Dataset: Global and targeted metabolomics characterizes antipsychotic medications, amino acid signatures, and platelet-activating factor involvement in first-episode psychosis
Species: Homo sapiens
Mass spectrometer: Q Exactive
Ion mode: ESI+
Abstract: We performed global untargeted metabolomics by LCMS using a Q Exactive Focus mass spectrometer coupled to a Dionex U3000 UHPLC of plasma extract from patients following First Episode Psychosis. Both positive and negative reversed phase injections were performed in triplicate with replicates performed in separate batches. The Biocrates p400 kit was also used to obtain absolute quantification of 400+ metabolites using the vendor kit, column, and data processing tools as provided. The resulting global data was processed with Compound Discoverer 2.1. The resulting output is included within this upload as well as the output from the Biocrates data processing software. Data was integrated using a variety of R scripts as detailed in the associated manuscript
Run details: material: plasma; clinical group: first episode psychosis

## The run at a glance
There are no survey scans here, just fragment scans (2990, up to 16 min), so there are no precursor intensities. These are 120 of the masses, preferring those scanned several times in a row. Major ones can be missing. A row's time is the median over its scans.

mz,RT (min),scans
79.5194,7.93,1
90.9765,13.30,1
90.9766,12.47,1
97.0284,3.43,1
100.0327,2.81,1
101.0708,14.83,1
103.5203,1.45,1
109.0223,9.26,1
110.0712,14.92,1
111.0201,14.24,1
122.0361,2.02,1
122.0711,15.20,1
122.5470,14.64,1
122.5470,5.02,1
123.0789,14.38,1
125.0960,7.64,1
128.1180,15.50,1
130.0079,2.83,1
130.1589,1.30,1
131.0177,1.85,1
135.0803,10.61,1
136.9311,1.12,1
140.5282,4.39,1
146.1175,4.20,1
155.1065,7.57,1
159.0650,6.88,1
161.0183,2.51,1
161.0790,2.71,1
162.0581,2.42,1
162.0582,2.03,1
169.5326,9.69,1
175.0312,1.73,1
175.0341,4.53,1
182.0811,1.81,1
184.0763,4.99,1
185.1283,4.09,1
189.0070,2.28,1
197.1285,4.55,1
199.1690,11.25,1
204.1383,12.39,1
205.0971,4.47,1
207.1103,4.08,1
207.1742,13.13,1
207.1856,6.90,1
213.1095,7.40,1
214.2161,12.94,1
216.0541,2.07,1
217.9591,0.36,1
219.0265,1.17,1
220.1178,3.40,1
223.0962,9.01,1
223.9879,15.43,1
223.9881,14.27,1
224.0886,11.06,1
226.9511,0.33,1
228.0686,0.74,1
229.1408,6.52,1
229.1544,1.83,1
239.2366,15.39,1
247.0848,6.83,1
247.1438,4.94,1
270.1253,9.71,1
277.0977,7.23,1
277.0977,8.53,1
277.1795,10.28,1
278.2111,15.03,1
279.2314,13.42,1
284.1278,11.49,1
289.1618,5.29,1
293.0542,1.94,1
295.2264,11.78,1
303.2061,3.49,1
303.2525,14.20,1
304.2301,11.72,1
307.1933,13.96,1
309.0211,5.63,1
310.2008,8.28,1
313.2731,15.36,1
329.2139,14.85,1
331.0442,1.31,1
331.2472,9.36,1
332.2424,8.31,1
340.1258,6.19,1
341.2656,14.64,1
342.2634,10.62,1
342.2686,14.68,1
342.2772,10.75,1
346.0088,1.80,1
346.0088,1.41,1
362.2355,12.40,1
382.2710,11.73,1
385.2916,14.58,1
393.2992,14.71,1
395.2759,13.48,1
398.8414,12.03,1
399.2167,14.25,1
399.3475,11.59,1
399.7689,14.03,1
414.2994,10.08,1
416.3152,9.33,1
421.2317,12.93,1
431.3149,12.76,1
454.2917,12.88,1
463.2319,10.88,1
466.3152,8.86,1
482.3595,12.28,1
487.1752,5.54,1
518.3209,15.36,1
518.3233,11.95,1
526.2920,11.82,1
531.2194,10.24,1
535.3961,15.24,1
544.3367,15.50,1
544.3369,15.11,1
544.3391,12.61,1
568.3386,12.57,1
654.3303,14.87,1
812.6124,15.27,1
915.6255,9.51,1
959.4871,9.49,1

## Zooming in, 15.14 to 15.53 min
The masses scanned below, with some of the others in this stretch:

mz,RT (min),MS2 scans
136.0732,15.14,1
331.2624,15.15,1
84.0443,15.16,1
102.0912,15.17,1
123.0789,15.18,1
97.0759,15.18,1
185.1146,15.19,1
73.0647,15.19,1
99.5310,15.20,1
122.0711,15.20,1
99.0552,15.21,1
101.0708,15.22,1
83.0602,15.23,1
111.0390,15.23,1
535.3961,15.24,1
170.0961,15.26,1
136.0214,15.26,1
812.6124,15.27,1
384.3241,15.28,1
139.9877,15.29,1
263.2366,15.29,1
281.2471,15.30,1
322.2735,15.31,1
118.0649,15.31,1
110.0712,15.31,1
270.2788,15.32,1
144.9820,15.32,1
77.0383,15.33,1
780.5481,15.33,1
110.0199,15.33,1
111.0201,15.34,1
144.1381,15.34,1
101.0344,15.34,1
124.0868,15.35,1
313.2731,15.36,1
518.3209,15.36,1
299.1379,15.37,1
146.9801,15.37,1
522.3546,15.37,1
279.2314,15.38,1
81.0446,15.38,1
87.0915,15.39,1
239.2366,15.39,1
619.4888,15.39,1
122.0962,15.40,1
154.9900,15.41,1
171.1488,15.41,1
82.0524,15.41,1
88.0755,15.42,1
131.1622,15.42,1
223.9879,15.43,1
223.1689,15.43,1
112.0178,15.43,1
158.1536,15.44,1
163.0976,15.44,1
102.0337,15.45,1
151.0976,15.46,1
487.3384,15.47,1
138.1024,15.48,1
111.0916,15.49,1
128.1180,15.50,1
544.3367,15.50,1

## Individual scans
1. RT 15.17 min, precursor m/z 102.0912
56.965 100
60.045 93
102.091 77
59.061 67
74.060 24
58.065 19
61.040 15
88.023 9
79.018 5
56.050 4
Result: Ion formula C5H12NO+; adduct and structure open.

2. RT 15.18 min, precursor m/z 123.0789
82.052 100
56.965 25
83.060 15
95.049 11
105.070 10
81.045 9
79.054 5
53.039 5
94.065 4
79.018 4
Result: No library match. No confident formula. By mass alone: 105.070 C8H9+, 95.049 C6H7O+, 83.060 C4H7N2+, 81.045 C4H5N2+, 79.054 C6H7+.

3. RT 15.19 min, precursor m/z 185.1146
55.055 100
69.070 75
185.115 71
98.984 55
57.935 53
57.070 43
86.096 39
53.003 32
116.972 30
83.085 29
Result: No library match. No confident formula. By mass alone: 57.070 C4H9+.

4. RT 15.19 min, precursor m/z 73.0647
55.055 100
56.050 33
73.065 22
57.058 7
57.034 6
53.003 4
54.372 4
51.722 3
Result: C4H9O+; most likely C4H8O as [M+H]+. No structure assigned. Estimated probability 0.89. Class: Organooxygen compounds. A better scan would help confirm this.
Fragment ions:
  73.065: C4H9O+ (precursor)
  57.034: C3H5O+ (loss of CH4)
  55.055: C4H7+ (loss of H2O)
Ranked candidates for C4H8O [M+H]+:
  Butanone, CCC(C)=O 0.29
  2-methylpropanal, CC(C)C=O 0.08
  3-Buten-1-ol, C=CCCO 0.06
  Cyclobutanol, OC1CCC1 0.05
  other 0.52

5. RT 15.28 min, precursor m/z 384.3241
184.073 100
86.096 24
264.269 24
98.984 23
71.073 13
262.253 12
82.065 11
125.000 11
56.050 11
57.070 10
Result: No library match. No confident formula. By mass alone: 86.096 C5H12N+, 82.065 C5H8N+, 57.070 C4H9+, 56.050 C3H6N+.

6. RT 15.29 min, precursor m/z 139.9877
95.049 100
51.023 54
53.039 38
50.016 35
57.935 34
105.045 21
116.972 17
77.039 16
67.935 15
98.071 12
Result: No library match. No confident formula.

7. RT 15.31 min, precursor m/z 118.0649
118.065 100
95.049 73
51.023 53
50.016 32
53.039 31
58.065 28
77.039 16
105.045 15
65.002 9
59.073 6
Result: Ion formula C8H8N+; adduct and structure open. Estimated probability 0.99.
Fragment ions:
  118.065: C8H8N+ (precursor)
  77.039: C6H5+ (loss of C2H3N)
  53.039: C4H5+ (loss of C4H3N)
  51.023: C4H3+ (loss of C4H5N)
  50.016: C4H2+•

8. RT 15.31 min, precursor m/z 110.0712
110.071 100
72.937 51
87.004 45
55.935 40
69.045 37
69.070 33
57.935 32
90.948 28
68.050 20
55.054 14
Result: Likely inorganic or metal-containing ion. A better scan would help confirm this. Estimated probability 0.78.

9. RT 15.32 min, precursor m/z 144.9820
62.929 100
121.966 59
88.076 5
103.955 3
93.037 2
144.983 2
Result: Likely inorganic or metal-containing ion. Estimated probability 0.80.

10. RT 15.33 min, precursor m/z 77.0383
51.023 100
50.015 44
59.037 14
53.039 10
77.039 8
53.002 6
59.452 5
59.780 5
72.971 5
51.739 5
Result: Ion formula C6H5+; adduct and structure open. May be an in-source fragment. Estimated probability 0.97.
Fragment ions:
  77.039: C6H5+ (precursor)
  51.023: C4H3+ (loss of C2H2)
  50.015: C4H2+•

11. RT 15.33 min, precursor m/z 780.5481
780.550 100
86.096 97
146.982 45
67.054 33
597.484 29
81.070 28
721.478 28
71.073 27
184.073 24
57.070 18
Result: C42H80NNaO8P+; most likely C42H80NO8P as [M+Na]+. No structure assigned. Estimated probability 0.89. Class: Glycerophospholipids.
Fragment ions:
  780.550: C42H80NNaO8P+ (precursor)
  721.478: C39H71NaO8P+ (loss of C3H9N)
  146.982: C2H5NaO4P+
  86.096: C5H12N+
  81.070: C6H9+
  67.054: C5H7+
  57.070: C4H9+

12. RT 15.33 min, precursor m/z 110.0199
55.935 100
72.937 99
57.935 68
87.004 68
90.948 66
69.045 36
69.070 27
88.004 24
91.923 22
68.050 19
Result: Likely inorganic or metal-containing ion. Estimated probability 0.80.

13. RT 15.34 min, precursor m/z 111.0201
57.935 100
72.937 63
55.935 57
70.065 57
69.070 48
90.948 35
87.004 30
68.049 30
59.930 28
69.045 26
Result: Likely inorganic or metal-containing ion. Estimated probability 0.80.

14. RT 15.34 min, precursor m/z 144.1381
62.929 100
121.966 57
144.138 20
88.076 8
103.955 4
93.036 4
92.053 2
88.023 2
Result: Tentative composition C8H18NO+. This spectrum alone may not be enough to confirm it. Much of the strong signal is not assigned to this ion.

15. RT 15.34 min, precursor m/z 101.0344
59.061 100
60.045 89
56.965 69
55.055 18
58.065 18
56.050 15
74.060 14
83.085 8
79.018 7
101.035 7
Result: Tentative composition C3H5N2O2+. Much of the strong signal is not assigned to this ion.

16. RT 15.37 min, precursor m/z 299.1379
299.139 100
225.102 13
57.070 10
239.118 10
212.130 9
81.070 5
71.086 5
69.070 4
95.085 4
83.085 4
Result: Probably not a sample metabolite as such: calcium adduct ion, CaC11H23N4O3+. Estimated probability 0.58.

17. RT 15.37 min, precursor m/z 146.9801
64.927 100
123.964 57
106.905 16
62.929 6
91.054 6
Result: Likely inorganic or metal-containing ion. Estimated probability 0.80.

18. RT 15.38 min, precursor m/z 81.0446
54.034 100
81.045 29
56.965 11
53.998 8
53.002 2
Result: C4H5N2+; most likely C4H4N2 as [M+H]+. No structure assigned. Estimated probability 0.89.
Fragment ions:
  81.045: C4H5N2+ (precursor)
  54.034: C3H4N+ (loss of HCN)
Ranked candidates:
  Pyrimidine, c1cncnc1 as [M+H]+ 0.18
  1H-imidazol-5-ylmethanol, OCc1cnc[nH]1 as [M+H-H2O]+ 0.07
  Pyrazine, c1cnccn1 as [M+H]+ 0.03
  other 0.72

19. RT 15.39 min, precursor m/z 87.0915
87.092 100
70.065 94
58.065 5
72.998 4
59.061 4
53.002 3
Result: C4H11N2+; most likely C4H10N2 as [M+H]+. No structure assigned. Estimated probability 0.88.
Fragment ions:
  87.092: C4H11N2+ (precursor)
  70.065: C4H8N+ (loss of NH3)
  59.061: C2H7N2+ (loss of C2H4)
  58.065: C3H8N+ (loss of CH3N)

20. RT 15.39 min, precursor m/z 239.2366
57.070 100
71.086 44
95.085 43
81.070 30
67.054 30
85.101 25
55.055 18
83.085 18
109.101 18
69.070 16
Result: Ion formula C16H31O+; adduct and structure open. Estimated probability 1.00. Class: Fatty Acyls.
Fragment ions:
  109.101: C8H13+
  95.085: C7H11+
  85.101: C6H13+
  83.085: C6H11+
  81.070: C6H9+
  71.086: C5H11+
  69.070: C5H9+
  67.054: C5H7+
  57.070: C4H9+
  55.055: C4H7+

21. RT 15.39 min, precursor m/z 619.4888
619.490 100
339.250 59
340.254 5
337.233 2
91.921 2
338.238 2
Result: Tentative composition C36H68NaO6+. Estimated probability 0.61.
Fragment ions:
  619.490: C36H68NaO6+ (precursor)
  339.250: C18H36NaO4+

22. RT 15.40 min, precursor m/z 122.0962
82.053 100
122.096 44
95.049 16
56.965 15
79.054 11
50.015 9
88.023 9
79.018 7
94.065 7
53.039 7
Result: Ion formula C8H12N+; adduct and structure open. Much of the strong signal is not assigned to this ion.

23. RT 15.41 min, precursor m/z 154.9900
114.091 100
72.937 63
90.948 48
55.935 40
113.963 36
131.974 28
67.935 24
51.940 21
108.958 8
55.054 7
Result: Likely inorganic or metal-containing ion. Estimated probability 0.80.

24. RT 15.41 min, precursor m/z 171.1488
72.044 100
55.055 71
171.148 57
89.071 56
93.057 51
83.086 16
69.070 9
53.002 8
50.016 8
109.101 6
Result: C9H19N2O+; most likely C9H18N2O as [M+H]+. No structure assigned. Estimated probability 0.87.
Fragment ions:
  171.148: C9H19N2O+ (precursor)
  109.101: C8H13+ (loss of CH6N2O)
  93.057: C6H7N+•
  89.071: C3H9N2O+ (loss of C6H10)
  83.086: C6H11+ (loss of C3H8N2O)
  72.044: C3H6NO+ (loss of C6H13N)
  69.070: C5H9+
  55.055: C4H7+
  53.002: C3HO+
Ranked candidates for C9H18N2O [M+H]+:
  3-Cyclohexyl-1,1-dimethylurea, CN(C)C(=O)NC1CCCCC1 0.29
  other 0.71

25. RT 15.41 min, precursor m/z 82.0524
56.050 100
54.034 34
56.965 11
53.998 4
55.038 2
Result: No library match. No confident formula. By mass alone: 54.034 C3H4N+.

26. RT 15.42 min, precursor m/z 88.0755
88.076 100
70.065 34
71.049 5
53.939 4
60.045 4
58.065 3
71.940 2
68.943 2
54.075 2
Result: Ion formula C4H10NO+; adduct and structure open. Estimated probability 0.91.
Fragment ions:
  88.076: C4H10NO+ (precursor)
  71.049: C4H7O+ (loss of NH3)
  70.065: C4H8N+ (loss of H2O)
  60.045: C2H6NO+ (loss of C2H4)
  58.065: C3H8N+ (loss of CH2O)
Ranked candidates for C4H9NO [M+H]+:
  3-methylazetidin-2-ol, CC1CNC1O 0.09
  3-aminobut-3-en-2-ol, C=C(N)C(C)O 0.08
  2-(1-Aziridinyl)ethanol, OCCN1CC1 0.06
  2-aminobut-3-en-2-ol, C=CC(C)(N)O 0.04
  other 0.73

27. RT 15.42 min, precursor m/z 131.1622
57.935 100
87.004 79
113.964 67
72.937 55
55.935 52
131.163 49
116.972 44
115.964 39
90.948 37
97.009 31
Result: Likely inorganic or metal-containing ion. Estimated probability 0.80.

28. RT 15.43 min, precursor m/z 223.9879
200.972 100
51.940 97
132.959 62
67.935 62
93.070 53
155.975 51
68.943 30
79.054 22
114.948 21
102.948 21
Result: Likely inorganic or metal-containing ion. Estimated probability 0.80.

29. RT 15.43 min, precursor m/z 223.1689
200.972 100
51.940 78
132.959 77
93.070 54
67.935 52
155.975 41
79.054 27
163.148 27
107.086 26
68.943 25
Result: C14H23O2+; most likely C14H22O2 as [M+H]+. No structure assigned. Much of the strong signal is not assigned to this ion.

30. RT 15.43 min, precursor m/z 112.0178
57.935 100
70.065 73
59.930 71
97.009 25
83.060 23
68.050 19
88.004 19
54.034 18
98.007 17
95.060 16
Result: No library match. No confident formula.

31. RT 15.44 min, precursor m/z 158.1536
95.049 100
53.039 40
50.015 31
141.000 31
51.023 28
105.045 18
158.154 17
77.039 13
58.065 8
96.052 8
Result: Tentative composition C9H20NO+. This spectrum alone may not be enough to confirm it. Much of the strong signal is not assigned to this ion.

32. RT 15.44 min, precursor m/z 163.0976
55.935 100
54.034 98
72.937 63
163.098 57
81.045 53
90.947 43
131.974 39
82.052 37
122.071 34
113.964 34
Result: Ion formula C8H11N4+; adduct and structure open.

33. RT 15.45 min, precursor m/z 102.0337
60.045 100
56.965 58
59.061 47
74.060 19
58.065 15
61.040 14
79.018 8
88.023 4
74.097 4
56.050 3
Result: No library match. No confident formula.

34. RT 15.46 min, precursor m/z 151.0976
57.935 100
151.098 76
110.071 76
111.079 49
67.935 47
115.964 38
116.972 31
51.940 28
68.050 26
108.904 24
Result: Tentative composition C7H11N4+. This spectrum alone may not be enough to confirm it.

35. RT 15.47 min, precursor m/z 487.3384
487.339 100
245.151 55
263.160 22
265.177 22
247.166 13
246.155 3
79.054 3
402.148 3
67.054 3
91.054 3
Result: Tentative composition C28H48NaO5+. Estimated probability 0.53.
Fragment ions:
  487.339: C28H48NaO5+ (precursor)
  265.177: C14H26NaO3+
  247.166: C14H24NaO2+
  245.151: C14H22NaO2+
  91.054: C7H7+
  79.054: C6H7+
  67.054: C5H7+

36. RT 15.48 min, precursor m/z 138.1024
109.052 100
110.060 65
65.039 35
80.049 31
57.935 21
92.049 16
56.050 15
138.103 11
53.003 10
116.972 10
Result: Tentative composition C7H12N3+. Much of the strong signal is not assigned to this ion.

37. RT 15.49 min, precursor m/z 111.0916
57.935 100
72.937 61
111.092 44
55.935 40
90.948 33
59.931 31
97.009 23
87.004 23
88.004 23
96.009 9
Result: Likely inorganic or metal-containing ion. Estimated probability 0.80.

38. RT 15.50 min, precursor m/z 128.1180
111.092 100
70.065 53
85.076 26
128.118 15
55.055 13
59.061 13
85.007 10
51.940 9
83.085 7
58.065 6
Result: Ion formula C6H14N3+; adduct and structure open. Estimated probability 1.00.
Fragment ions:
  128.118: C6H14N3+ (precursor)
  111.092: C6H11N2+ (loss of NH3)
  85.076: C4H9N2+ (loss of C2H5N)
  70.065: C4H8N+ (loss of C2H6N2)
  59.061: C2H7N2+ (loss of C4H7N)
  58.065: C3H8N+ (loss of C3H6N2)
  55.055: C4H7+ (loss of C2H7N3)
Ranked candidates for C6H13N3 [M+H]+:
  2-(2-methyl-4,5-dihydroimidazol-1-yl)ethanamine, CC1=NCCN1CCN 0.10
  other 0.90

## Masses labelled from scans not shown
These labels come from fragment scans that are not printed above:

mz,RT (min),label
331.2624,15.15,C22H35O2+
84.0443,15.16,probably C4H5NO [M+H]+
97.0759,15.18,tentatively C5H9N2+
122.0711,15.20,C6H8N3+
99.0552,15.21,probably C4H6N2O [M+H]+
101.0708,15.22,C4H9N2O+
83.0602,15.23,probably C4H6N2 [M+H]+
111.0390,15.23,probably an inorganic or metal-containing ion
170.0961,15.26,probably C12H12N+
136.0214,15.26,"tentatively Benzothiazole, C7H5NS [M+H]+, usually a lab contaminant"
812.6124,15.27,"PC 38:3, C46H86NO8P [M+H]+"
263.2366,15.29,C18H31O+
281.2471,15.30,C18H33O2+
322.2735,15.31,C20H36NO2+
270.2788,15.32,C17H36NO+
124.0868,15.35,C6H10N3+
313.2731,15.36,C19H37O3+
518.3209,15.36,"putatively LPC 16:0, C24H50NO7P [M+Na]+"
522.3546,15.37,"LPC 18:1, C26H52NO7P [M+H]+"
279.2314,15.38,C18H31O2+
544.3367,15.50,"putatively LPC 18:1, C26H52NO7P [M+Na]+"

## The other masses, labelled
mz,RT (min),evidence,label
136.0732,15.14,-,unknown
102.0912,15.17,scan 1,probably C5H12NO+
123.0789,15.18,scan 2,unknown
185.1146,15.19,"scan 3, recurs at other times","unknown (perhaps background, or a peak's tail)"
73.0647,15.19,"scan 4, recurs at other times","probably C4H8O [M+H]+ (perhaps background, or a peak's tail)"
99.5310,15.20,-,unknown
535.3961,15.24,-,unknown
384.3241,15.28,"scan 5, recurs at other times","unknown (perhaps background, or a peak's tail)"
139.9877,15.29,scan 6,unknown
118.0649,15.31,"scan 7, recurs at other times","C8H8N+ (perhaps background, or a peak's tail)"
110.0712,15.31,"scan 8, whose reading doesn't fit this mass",unknown
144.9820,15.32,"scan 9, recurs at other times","probably an inorganic or metal-containing ion (perhaps background, or a peak's tail)"
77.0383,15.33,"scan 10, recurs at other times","probably C6H5+ (perhaps background, or a peak's tail)"
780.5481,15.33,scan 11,probably C42H80NO8P [M+Na]+
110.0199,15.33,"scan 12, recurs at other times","probably an inorganic or metal-containing ion (perhaps background, or a peak's tail)"
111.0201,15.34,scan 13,probably an inorganic or metal-containing ion
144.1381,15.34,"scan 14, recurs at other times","tentatively C8H18NO+ (the spectrum may be mixed) (perhaps background, or a peak's tail)"
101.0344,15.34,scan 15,tentatively C3H5N2O2+ (the spectrum may be mixed)
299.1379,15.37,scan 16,probably a calcium adduct ion
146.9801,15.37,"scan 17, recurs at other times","probably an inorganic or metal-containing ion (perhaps background, or a peak's tail)"
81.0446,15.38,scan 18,probably C4H4N2 [M+H]+
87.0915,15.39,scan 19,probably C4H10N2 [M+H]+
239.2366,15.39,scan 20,C16H31O+
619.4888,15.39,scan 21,tentatively C36H68NaO6+
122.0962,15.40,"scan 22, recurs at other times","probably C8H12N+ (the spectrum may be mixed) (perhaps background, or a peak's tail)"
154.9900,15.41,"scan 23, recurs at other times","probably an inorganic or metal-containing ion (perhaps background, or a peak's tail)"
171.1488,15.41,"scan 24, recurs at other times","probably C9H18N2O [M+H]+ (perhaps background, or a peak's tail)"
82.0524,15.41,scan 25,unknown
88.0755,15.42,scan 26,C4H10NO+
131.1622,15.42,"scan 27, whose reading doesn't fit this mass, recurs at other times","unknown (perhaps background, or a peak's tail)"
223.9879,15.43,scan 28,probably an inorganic or metal-containing ion
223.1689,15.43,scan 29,probably C14H22O2 [M+H]+ (the spectrum may be mixed)
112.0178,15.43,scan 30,unknown
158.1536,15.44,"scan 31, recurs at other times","tentatively C9H20NO+ (the spectrum may be mixed) (perhaps background, or a peak's tail)"
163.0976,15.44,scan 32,probably C8H11N4+
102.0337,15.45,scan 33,unknown
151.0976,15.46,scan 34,tentatively C7H11N4+
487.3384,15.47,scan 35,tentatively C28H48NaO5+
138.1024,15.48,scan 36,tentatively C7H12N3+ (the spectrum may be mixed)
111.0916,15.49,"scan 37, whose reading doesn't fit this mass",unknown
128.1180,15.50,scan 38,C6H14N3+